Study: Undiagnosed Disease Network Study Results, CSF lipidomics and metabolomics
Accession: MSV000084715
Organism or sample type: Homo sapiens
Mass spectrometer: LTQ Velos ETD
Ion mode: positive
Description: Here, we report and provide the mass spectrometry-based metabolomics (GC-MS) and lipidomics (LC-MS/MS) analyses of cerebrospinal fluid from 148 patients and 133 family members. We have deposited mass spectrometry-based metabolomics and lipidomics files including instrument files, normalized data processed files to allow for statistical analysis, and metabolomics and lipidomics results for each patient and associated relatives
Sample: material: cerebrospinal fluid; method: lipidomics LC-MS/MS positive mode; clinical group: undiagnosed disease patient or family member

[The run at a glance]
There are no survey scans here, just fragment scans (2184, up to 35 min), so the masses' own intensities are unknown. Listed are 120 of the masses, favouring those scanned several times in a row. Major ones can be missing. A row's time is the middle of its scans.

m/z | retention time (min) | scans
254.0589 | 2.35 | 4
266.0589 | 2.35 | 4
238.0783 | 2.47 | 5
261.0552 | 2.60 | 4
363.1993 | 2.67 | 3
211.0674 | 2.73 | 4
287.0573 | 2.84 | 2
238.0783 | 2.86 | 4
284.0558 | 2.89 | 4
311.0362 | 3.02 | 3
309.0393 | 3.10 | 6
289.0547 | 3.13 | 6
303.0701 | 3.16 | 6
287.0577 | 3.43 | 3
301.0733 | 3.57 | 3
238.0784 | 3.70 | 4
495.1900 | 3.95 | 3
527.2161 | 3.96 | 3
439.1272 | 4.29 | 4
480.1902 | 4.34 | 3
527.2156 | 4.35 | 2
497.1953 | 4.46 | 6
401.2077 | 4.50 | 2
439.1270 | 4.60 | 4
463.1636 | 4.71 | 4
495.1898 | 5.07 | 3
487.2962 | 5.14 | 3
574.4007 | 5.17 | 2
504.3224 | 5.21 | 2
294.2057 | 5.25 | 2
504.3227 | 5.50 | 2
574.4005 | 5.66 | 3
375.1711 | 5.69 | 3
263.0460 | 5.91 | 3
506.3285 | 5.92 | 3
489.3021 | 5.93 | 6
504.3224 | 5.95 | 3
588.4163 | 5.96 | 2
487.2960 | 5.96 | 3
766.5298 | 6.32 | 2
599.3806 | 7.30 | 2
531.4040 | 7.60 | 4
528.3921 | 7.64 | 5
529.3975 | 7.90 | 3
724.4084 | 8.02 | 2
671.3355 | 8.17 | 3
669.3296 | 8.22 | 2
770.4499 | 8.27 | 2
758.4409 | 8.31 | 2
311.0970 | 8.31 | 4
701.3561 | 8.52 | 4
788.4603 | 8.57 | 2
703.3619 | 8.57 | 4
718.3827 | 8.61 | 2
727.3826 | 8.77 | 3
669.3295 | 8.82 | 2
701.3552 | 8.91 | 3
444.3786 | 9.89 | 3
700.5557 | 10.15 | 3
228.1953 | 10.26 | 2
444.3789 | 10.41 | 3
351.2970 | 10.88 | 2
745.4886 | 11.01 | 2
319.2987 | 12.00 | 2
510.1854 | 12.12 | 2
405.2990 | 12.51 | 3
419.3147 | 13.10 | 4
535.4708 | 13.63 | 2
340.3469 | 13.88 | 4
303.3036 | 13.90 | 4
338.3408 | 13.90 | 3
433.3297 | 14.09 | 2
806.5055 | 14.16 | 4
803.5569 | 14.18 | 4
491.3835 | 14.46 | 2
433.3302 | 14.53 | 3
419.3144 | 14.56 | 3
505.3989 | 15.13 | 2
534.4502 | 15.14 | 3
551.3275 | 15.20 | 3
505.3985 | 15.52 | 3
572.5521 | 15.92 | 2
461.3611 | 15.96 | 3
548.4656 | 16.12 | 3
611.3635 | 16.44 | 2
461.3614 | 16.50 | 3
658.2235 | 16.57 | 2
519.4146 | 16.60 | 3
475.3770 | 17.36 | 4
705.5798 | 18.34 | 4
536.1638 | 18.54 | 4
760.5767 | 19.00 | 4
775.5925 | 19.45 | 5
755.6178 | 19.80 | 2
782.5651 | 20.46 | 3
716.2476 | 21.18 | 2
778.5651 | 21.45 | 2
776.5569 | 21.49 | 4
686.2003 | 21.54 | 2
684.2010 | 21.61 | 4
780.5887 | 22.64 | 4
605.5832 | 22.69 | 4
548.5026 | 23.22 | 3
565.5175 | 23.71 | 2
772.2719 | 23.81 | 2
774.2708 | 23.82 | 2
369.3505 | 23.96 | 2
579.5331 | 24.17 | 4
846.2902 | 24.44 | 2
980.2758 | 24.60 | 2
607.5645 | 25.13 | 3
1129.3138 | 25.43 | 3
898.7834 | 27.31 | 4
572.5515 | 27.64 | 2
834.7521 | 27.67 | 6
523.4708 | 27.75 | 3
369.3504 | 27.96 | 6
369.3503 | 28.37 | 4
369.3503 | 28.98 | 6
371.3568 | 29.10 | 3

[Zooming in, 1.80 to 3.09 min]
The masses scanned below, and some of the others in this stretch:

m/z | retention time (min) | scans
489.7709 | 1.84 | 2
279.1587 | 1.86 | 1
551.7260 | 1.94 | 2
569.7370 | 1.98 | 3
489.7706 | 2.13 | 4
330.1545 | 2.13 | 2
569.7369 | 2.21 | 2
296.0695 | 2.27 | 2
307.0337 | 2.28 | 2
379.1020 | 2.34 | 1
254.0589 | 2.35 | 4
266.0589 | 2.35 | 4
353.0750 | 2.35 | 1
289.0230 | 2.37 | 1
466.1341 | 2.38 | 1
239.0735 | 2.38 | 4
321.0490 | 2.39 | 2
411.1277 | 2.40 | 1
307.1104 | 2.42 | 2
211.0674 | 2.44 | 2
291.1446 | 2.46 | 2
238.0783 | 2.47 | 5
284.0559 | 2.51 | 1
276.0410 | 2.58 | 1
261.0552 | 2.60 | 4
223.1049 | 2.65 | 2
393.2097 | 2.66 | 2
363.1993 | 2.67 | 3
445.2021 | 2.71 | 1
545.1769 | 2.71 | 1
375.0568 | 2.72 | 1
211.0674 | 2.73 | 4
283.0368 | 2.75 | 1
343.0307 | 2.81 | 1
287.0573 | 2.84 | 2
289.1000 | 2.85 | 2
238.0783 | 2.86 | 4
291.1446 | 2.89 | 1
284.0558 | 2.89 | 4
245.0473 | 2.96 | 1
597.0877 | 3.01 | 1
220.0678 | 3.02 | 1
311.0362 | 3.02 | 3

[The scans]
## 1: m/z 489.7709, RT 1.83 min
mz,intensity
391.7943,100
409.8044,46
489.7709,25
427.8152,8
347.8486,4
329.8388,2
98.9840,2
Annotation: Likely inorganic or metal-containing ion.

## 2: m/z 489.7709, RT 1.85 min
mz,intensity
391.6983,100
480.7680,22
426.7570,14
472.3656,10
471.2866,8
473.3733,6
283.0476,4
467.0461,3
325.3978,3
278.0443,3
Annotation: Likely inorganic or metal-containing ion. This scan alone may not settle the call.

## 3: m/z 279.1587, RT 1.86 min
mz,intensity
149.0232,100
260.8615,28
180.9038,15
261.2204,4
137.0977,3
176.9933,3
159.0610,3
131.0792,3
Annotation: Likely formula C16H22O4 ([M+H]+, ion C16H23O4+).
Assigned peaks:
- 149.0232: C8H5O3+

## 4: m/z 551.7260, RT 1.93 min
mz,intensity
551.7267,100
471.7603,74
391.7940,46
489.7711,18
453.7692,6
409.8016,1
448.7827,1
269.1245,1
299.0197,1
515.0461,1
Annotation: Likely inorganic or metal-containing ion.

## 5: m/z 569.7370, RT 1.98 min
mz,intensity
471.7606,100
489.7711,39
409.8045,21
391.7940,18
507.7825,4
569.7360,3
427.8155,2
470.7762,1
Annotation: Likely inorganic or metal-containing ion.

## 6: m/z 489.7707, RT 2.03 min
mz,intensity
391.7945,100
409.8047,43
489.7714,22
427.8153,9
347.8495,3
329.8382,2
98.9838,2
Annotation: Likely inorganic or metal-containing ion.

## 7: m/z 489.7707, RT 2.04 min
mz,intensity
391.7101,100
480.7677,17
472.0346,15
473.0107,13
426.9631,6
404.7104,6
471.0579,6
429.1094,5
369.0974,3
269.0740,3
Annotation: Likely inorganic or metal-containing ion. This scan alone may not settle the call.

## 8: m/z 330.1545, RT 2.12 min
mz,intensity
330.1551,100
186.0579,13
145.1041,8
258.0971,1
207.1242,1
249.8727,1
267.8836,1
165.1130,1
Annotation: Candidate ion formulas, none certain: C16H28NO2S2+, score 0.68. If right, neutral C16H27NO2S2, [M+H]+. Under C16H28NO2S2+: fragments: 258.0971 C12H20NOS2+, 207.1242 C10H23S2+, 186.0579 C8H12NO2S+, 145.1041 C8H17S+.

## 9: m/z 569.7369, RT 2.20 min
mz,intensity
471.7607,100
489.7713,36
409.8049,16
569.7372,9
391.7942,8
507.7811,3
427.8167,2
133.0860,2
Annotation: Likely inorganic or metal-containing ion.

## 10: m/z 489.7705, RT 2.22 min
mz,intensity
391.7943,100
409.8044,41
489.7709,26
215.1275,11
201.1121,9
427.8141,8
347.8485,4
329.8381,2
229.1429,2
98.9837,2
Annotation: Likely inorganic or metal-containing ion.

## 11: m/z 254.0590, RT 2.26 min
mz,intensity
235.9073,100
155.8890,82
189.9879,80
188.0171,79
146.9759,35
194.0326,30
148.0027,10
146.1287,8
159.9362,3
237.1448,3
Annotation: Composition C10H12N3O3S+; not identified further. This scan alone may not settle the call. Much of the strong signal is not assigned to this ion.

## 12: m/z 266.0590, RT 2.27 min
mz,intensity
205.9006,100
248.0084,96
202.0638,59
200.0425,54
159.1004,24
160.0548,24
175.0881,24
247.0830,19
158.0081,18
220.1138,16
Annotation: Composition C11H12N3O3S+; not identified further. This scan alone may not settle the call. Much of the strong signal is not assigned to this ion.

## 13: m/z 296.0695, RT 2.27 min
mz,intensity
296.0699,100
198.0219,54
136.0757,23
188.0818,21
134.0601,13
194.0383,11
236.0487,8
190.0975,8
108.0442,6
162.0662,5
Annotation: Putatively Acetyl-sulfamethoxazole (C12H13N3O4S, [M+H]+): CC(=O)Nc1ccc(S(=O)(=O)Nc2cc(C)on2)cc1.
Assigned peaks:
- 296.0699: precursor
- 236.0487: C10H10N3O2S+ (C2H4O2 lost)
- 198.0219: C8H8NO3S+ from *S(=O)(=O)c1ccc(NC(C)=O)cc1
- 194.0383: C8H8N3OS+
- 190.0975: C10H12N3O+
- 188.0818: C10H10N3O+
- 162.0662: C8H8N3O+
- 136.0757: C8H10NO+ from *c1ccc(NC(C)=O)cc1
- 134.0601: C8H8NO+ from *c1ccc(NC(C)=O)cc1
- 108.0442: C6H6NO+

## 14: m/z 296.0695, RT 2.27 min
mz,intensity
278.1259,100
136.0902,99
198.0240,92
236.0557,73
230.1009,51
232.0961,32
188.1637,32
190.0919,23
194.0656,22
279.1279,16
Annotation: Composition C12H14N3O4S+; not identified further. This scan alone may not settle the call. Much of the strong signal is not assigned to this ion.

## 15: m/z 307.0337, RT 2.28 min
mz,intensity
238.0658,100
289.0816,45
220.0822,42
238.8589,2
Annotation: Ion formula probably C7H17O9P2+. Another ion of the same compound would help confirm this. Much of the strong signal is not assigned to this ion.

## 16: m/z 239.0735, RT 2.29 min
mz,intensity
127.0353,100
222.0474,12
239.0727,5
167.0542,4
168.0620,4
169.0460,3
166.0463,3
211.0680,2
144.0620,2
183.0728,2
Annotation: Rufinamide, C10H8F2N4O, [M+H]+, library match (level 2). SMILES NC(=O)c1cn(Cc2c(F)cccc2F)nn1.
Assigned peaks:
- 239.0727: precursor
- 222.0474: C10H6F2N3O+ (NH3 lost)
- 183.0728: C9H9F2N2+ (CN2O lost)
- 168.0620: C9H8F2N+ (CHN3O lost)
- 166.0463: C9H6F2N+ (CH3N3O lost)
- 144.0620: C7H8F2N+ (C3HN3O lost)
- 127.0353: C7H5F2+ from *Cc1c(F)cccc1F

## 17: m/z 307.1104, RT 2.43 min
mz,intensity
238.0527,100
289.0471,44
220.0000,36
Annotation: Ion formula probably C15H19N2O3S+.
Assigned peaks:
- 238.0527: C11H12NO3S+ (C4H7N lost)

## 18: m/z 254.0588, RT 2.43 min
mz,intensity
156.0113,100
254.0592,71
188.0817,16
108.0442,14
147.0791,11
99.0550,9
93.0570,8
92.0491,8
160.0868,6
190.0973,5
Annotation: Likely formula C10H11N3O3S ([M+H]+, ion C10H12N3O3S+). Likely class: Benzene and substituted derivatives.
Assigned peaks:
- 254.0592: precursor
- 190.0973: C10H12N3O+ (O2S lost)
- 188.0817: C10H10N3O+ (H2O2S lost)
- 160.0868: C9H10N3+ (CH2O3S lost)
- 156.0113: C6H6NO2S+ (C4H6N2O lost)
- 147.0791: C8H9N3+•
- 108.0442: C6H6NO+
- 99.0550: C4H7N2O+
- 92.0491: C6H6N+

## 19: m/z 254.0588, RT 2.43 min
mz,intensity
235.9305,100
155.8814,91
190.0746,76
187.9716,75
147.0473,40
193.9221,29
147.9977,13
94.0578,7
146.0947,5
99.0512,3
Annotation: Composition C10H12N3O3S+; not identified further. This scan alone may not settle the call. Much of the strong signal is not assigned to this ion.

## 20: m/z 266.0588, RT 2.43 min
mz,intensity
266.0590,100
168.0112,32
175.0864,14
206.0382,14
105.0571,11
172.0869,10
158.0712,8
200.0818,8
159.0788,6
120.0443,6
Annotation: Likely formula C11H11N3O3S ([M+H]+, ion C11H12N3O3S+).
Candidates for C11H11N3O3S [M+H]+, with the chance of each:
- C=Nc1ccc(S(=O)(=O)Nc2cc(C)on2)cc1 (in silico) (18%)
- something else (82%)
Assigned peaks:
- 266.0590: precursor
- 206.0382: C9H8N3OS+ (C2H4O2 lost)
- 200.0818: C11H10N3O+ (H2O2S lost)
- 175.0864: C10H11N2O+ (CHNO2S lost)
- 172.0869: C10H10N3+ (CH2O3S lost)
- 168.0112: C7H6NO2S+ (C4H6N2O lost)
- 159.0788: C9H9N3+•
- 158.0712: C9H8N3+
- 120.0443: C7H6NO+
- 105.0571: C7H7N+•

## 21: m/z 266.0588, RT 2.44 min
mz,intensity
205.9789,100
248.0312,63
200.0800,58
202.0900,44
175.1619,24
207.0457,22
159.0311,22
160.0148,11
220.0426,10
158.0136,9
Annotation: Composition C11H12N3O3S+; not identified further. This scan alone may not settle the call.

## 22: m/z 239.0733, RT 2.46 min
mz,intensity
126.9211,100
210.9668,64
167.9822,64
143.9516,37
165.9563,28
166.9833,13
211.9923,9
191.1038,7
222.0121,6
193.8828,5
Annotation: Composition C10H9F2N4O+; not identified further. This scan alone may not settle the call. Much of the strong signal is not assigned to this ion.

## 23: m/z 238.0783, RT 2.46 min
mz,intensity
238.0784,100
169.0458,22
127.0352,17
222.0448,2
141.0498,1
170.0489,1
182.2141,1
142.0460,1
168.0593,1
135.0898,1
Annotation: [M+H]+ of C11H9F2N3O; a weak lead is Fc1ccc(C2(Cn3cncn3)CO2)c(F)c1 or something close to it.
Candidates for C11H9F2N3O [M+H]+, with the chance of each:
- Fc1ccc(C2(Cn3cncn3)CO2)c(F)c1 (29%)
- something else (71%)
Assigned peaks:
- 238.0784: precursor
- 169.0458: C9H7F2O+ (C2H3N3 lost)
- 127.0352: C7H5F2+

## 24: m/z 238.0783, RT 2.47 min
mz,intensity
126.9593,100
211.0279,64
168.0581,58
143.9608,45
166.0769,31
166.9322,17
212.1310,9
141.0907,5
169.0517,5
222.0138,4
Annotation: Composition C11H10F2N3O+; not identified further. This scan alone may not settle the call. Much of the strong signal is not assigned to this ion.

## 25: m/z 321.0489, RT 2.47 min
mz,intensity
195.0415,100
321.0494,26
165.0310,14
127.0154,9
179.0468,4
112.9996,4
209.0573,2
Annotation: Candidate ion formulas, none certain: C8H19O9P2+, score 0.79. If right, neutral C8H18O9P2, [M+H]+. Under C8H19O9P2+: assigned product ions: 195.0415 C6H12O5P+, 165.0310 C5H10O4P+, 127.0154 C2H8O4P+.

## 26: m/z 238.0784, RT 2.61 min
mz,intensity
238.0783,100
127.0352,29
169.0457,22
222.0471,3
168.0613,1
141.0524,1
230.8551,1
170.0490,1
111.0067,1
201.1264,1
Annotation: [M+H]+ of C11H9F2N3O; a weak lead is Fc1ccc(C2(Cn3cncn3)CO2)c(F)c1 or something close to it.
Candidates for C11H9F2N3O [M+H]+, with the chance of each:
- Fc1ccc(C2(Cn3cncn3)CO2)c(F)c1 (29%)
- something else (71%)
Assigned peaks:
- 238.0783: precursor
- 222.0471: C10H6F2N3O+ (CH4 lost)
- 169.0457: C9H7F2O+ (C2H3N3 lost)
- 127.0352: C7H5F2+

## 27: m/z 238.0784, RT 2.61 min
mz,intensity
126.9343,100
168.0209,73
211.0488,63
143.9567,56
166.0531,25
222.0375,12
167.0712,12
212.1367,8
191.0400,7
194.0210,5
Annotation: Composition C11H10F2N3O+; not identified further. This scan alone may not settle the call. Much of the strong signal is not assigned to this ion.

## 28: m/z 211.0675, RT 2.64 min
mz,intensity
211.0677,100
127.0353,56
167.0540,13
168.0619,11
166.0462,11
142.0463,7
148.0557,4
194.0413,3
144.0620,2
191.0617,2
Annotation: Likely formula C10H8F2N2O ([M+H]+, ion C10H9F2N2O+).
Assigned peaks:
- 211.0677: precursor
- 194.0413: C10H6F2NO+ (NH3 lost)
- 168.0619: C9H8F2N+ (HNCO lost)
- 167.0540: C9H7F2N+•
- 166.0462: C9H6F2N+ (CH3NO lost)
- 142.0463: C7H6F2N+ (C3H3NO lost)
- 127.0353: C7H5F2+ (C3H4N2O lost)

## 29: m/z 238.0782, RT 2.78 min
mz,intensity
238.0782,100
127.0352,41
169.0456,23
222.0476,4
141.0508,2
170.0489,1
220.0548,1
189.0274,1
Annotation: [M+H]+ of C11H9F2N3O; a weak lead is Fc1ccc(C2(Cn3cncn3)CO2)c(F)c1 or something close to it.
Candidates for C11H9F2N3O [M+H]+, with the chance of each:
- Fc1ccc(C2(Cn3cncn3)CO2)c(F)c1 (29%)
- something else (71%)
Assigned peaks:
- 238.0782: precursor
- 222.0476: C10H6F2N3O+ (CH4 lost)
- 169.0456: C9H7F2O+ (C2H3N3 lost)
- 141.0508: C8H7F2+ (C3H3N3O lost)
- 127.0352: C7H5F2+

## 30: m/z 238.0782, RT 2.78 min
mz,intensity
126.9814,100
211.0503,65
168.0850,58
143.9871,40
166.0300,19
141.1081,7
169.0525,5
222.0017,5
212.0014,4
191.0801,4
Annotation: Composition C11H10F2N3O+; not identified further. This scan alone may not settle the call. Much of the strong signal is not assigned to this ion.

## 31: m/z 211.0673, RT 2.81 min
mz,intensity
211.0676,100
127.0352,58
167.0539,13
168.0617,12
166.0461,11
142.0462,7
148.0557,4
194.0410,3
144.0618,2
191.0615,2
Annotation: Likely formula C10H8F2N2O ([M+H]+, ion C10H9F2N2O+).
Assigned peaks:
- 211.0676: precursor
- 194.0410: C10H6F2NO+ (NH3 lost)
- 168.0617: C9H8F2N+ (HNCO lost)
- 167.0539: C9H7F2N+•
- 166.0461: C9H6F2N+ (CH3NO lost)
- 148.0557: C9H7FN+ (CH2FNO lost)
- 142.0462: C7H6F2N+ (C3H3NO lost)
- 127.0352: C7H5F2+ (C3H4N2O lost)

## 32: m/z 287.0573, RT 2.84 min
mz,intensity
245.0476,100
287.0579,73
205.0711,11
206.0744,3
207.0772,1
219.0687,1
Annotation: Composition C15H12ClN2O2+; not identified further.
Assigned peaks:
- 287.0579: precursor
- 245.0476: C13H10ClN2O+ (C2H2O lost)

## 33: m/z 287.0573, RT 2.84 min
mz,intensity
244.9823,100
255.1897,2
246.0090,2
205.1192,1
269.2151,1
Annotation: Composition C15H12ClN2O2+; not identified further. This scan alone may not settle the call. Much of the strong signal is not assigned to this ion.

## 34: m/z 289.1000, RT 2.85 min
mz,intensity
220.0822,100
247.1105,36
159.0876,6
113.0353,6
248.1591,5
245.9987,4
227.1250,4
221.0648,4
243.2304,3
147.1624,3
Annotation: Ion formula probably C13H11F2N6+. This scan alone may not settle the call.

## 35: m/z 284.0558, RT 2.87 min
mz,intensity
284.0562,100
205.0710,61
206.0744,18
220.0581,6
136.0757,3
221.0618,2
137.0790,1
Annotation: Tentatively Cc1c(OCC(F)(F)F)ccnc1CS(C)(=O)=O (C10H12F3NO3S, [M+H]+).
Candidates for C10H12F3NO3S [M+H]+, with the chance of each:
- Cc1c(OCC(F)(F)F)ccnc1CS(C)(=O)=O (54%)
- Cc1c(OCC(F)(F)F)ccnc1CS(=O)CO (8%)
- something else (38%)
Assigned peaks:
- 284.0562: precursor
- 220.0581: C9H9F3NO2+ (CH4OS lost)
- 205.0710: C9H10F3NO+•
- 136.0757: C8H10NO+

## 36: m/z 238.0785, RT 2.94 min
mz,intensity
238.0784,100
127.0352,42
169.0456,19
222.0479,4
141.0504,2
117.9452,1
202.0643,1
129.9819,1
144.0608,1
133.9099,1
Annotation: [M+H]+ of C11H9F2N3O; a weak lead is Fc1ccc(C2(Cn3cncn3)CO2)c(F)c1 or something close to it.
Candidates for C11H9F2N3O [M+H]+, with the chance of each:
- Fc1ccc(C2(Cn3cncn3)CO2)c(F)c1 (29%)
- something else (71%)
Assigned peaks:
- 238.0784: precursor
- 222.0479: C10H6F2N3O+ (CH4 lost)
- 169.0456: C9H7F2O+ (C2H3N3 lost)
- 141.0504: C8H7F2+ (C3H3N3O lost)
- 127.0352: C7H5F2+

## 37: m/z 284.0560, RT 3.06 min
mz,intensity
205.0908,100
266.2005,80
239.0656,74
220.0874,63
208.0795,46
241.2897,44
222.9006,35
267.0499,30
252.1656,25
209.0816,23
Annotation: Composition C10H13F3NO3S+; not identified further. This scan alone may not settle the call. Much of the strong signal is not assigned to this ion.

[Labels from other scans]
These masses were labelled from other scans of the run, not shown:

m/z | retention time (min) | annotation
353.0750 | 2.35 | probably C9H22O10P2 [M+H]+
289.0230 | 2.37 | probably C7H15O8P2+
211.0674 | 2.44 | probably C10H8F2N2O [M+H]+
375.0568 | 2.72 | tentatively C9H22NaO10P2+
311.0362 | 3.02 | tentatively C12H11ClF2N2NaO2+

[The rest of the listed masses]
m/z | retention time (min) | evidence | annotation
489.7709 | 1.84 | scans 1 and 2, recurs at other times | probably an inorganic or metal-containing ion (perhaps background, or a peak's tail)
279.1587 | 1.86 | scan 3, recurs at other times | probably C16H22O4 [M+H]+ (perhaps background, or a peak's tail)
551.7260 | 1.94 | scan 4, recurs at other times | probably an inorganic or metal-containing ion (perhaps background, or a peak's tail)
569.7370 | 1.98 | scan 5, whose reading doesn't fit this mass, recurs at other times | no label (perhaps background, or a peak's tail)
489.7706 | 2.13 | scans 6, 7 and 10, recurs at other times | probably an inorganic or metal-containing ion (perhaps background, or a peak's tail)
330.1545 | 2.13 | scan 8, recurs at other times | no label (perhaps background, or a peak's tail)
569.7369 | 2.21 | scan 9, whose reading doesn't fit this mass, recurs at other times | no label (perhaps background, or a peak's tail)
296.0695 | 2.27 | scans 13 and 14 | putatively Acetyl-sulfamethoxazole, C12H13N3O4S [M+H]+
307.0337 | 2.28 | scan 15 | tentatively C7H17O9P2+ (the spectrum may be mixed)
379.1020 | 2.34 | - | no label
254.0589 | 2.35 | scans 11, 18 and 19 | probably C10H11N3O3S [M+H]+
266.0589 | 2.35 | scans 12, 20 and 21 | probably C11H11N3O3S [M+H]+
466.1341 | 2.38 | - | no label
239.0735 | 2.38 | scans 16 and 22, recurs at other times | putatively Rufinamide, C10H8F2N4O [M+H]+ (perhaps background, or a peak's tail)
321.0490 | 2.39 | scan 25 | no label
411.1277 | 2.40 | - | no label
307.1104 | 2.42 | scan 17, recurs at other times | tentatively C15H19N2O3S+ (perhaps background, or a peak's tail)
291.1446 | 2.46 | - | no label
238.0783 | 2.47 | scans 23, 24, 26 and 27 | tentatively Fc1ccc(C2(Cn3cncn3)CO2)c(F)c1 or an isomer, C11H9F2N3O [M+H]+
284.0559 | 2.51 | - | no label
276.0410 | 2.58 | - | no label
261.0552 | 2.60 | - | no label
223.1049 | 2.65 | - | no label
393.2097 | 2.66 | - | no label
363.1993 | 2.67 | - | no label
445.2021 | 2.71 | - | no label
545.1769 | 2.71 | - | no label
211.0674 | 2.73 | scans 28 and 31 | probably C10H8F2N2O [M+H]+
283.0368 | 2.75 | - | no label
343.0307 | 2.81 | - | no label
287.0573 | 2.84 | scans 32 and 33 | C15H12ClN2O2+
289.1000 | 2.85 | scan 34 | tentatively C13H11F2N6+
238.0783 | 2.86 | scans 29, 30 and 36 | tentatively Fc1ccc(C2(Cn3cncn3)CO2)c(F)c1 or an isomer, C11H9F2N3O [M+H]+
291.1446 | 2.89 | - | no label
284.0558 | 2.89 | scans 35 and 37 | tentatively Cc1c(OCC(F)(F)F)ccnc1CS(C)(=O)=O, C10H12F3NO3S [M+H]+
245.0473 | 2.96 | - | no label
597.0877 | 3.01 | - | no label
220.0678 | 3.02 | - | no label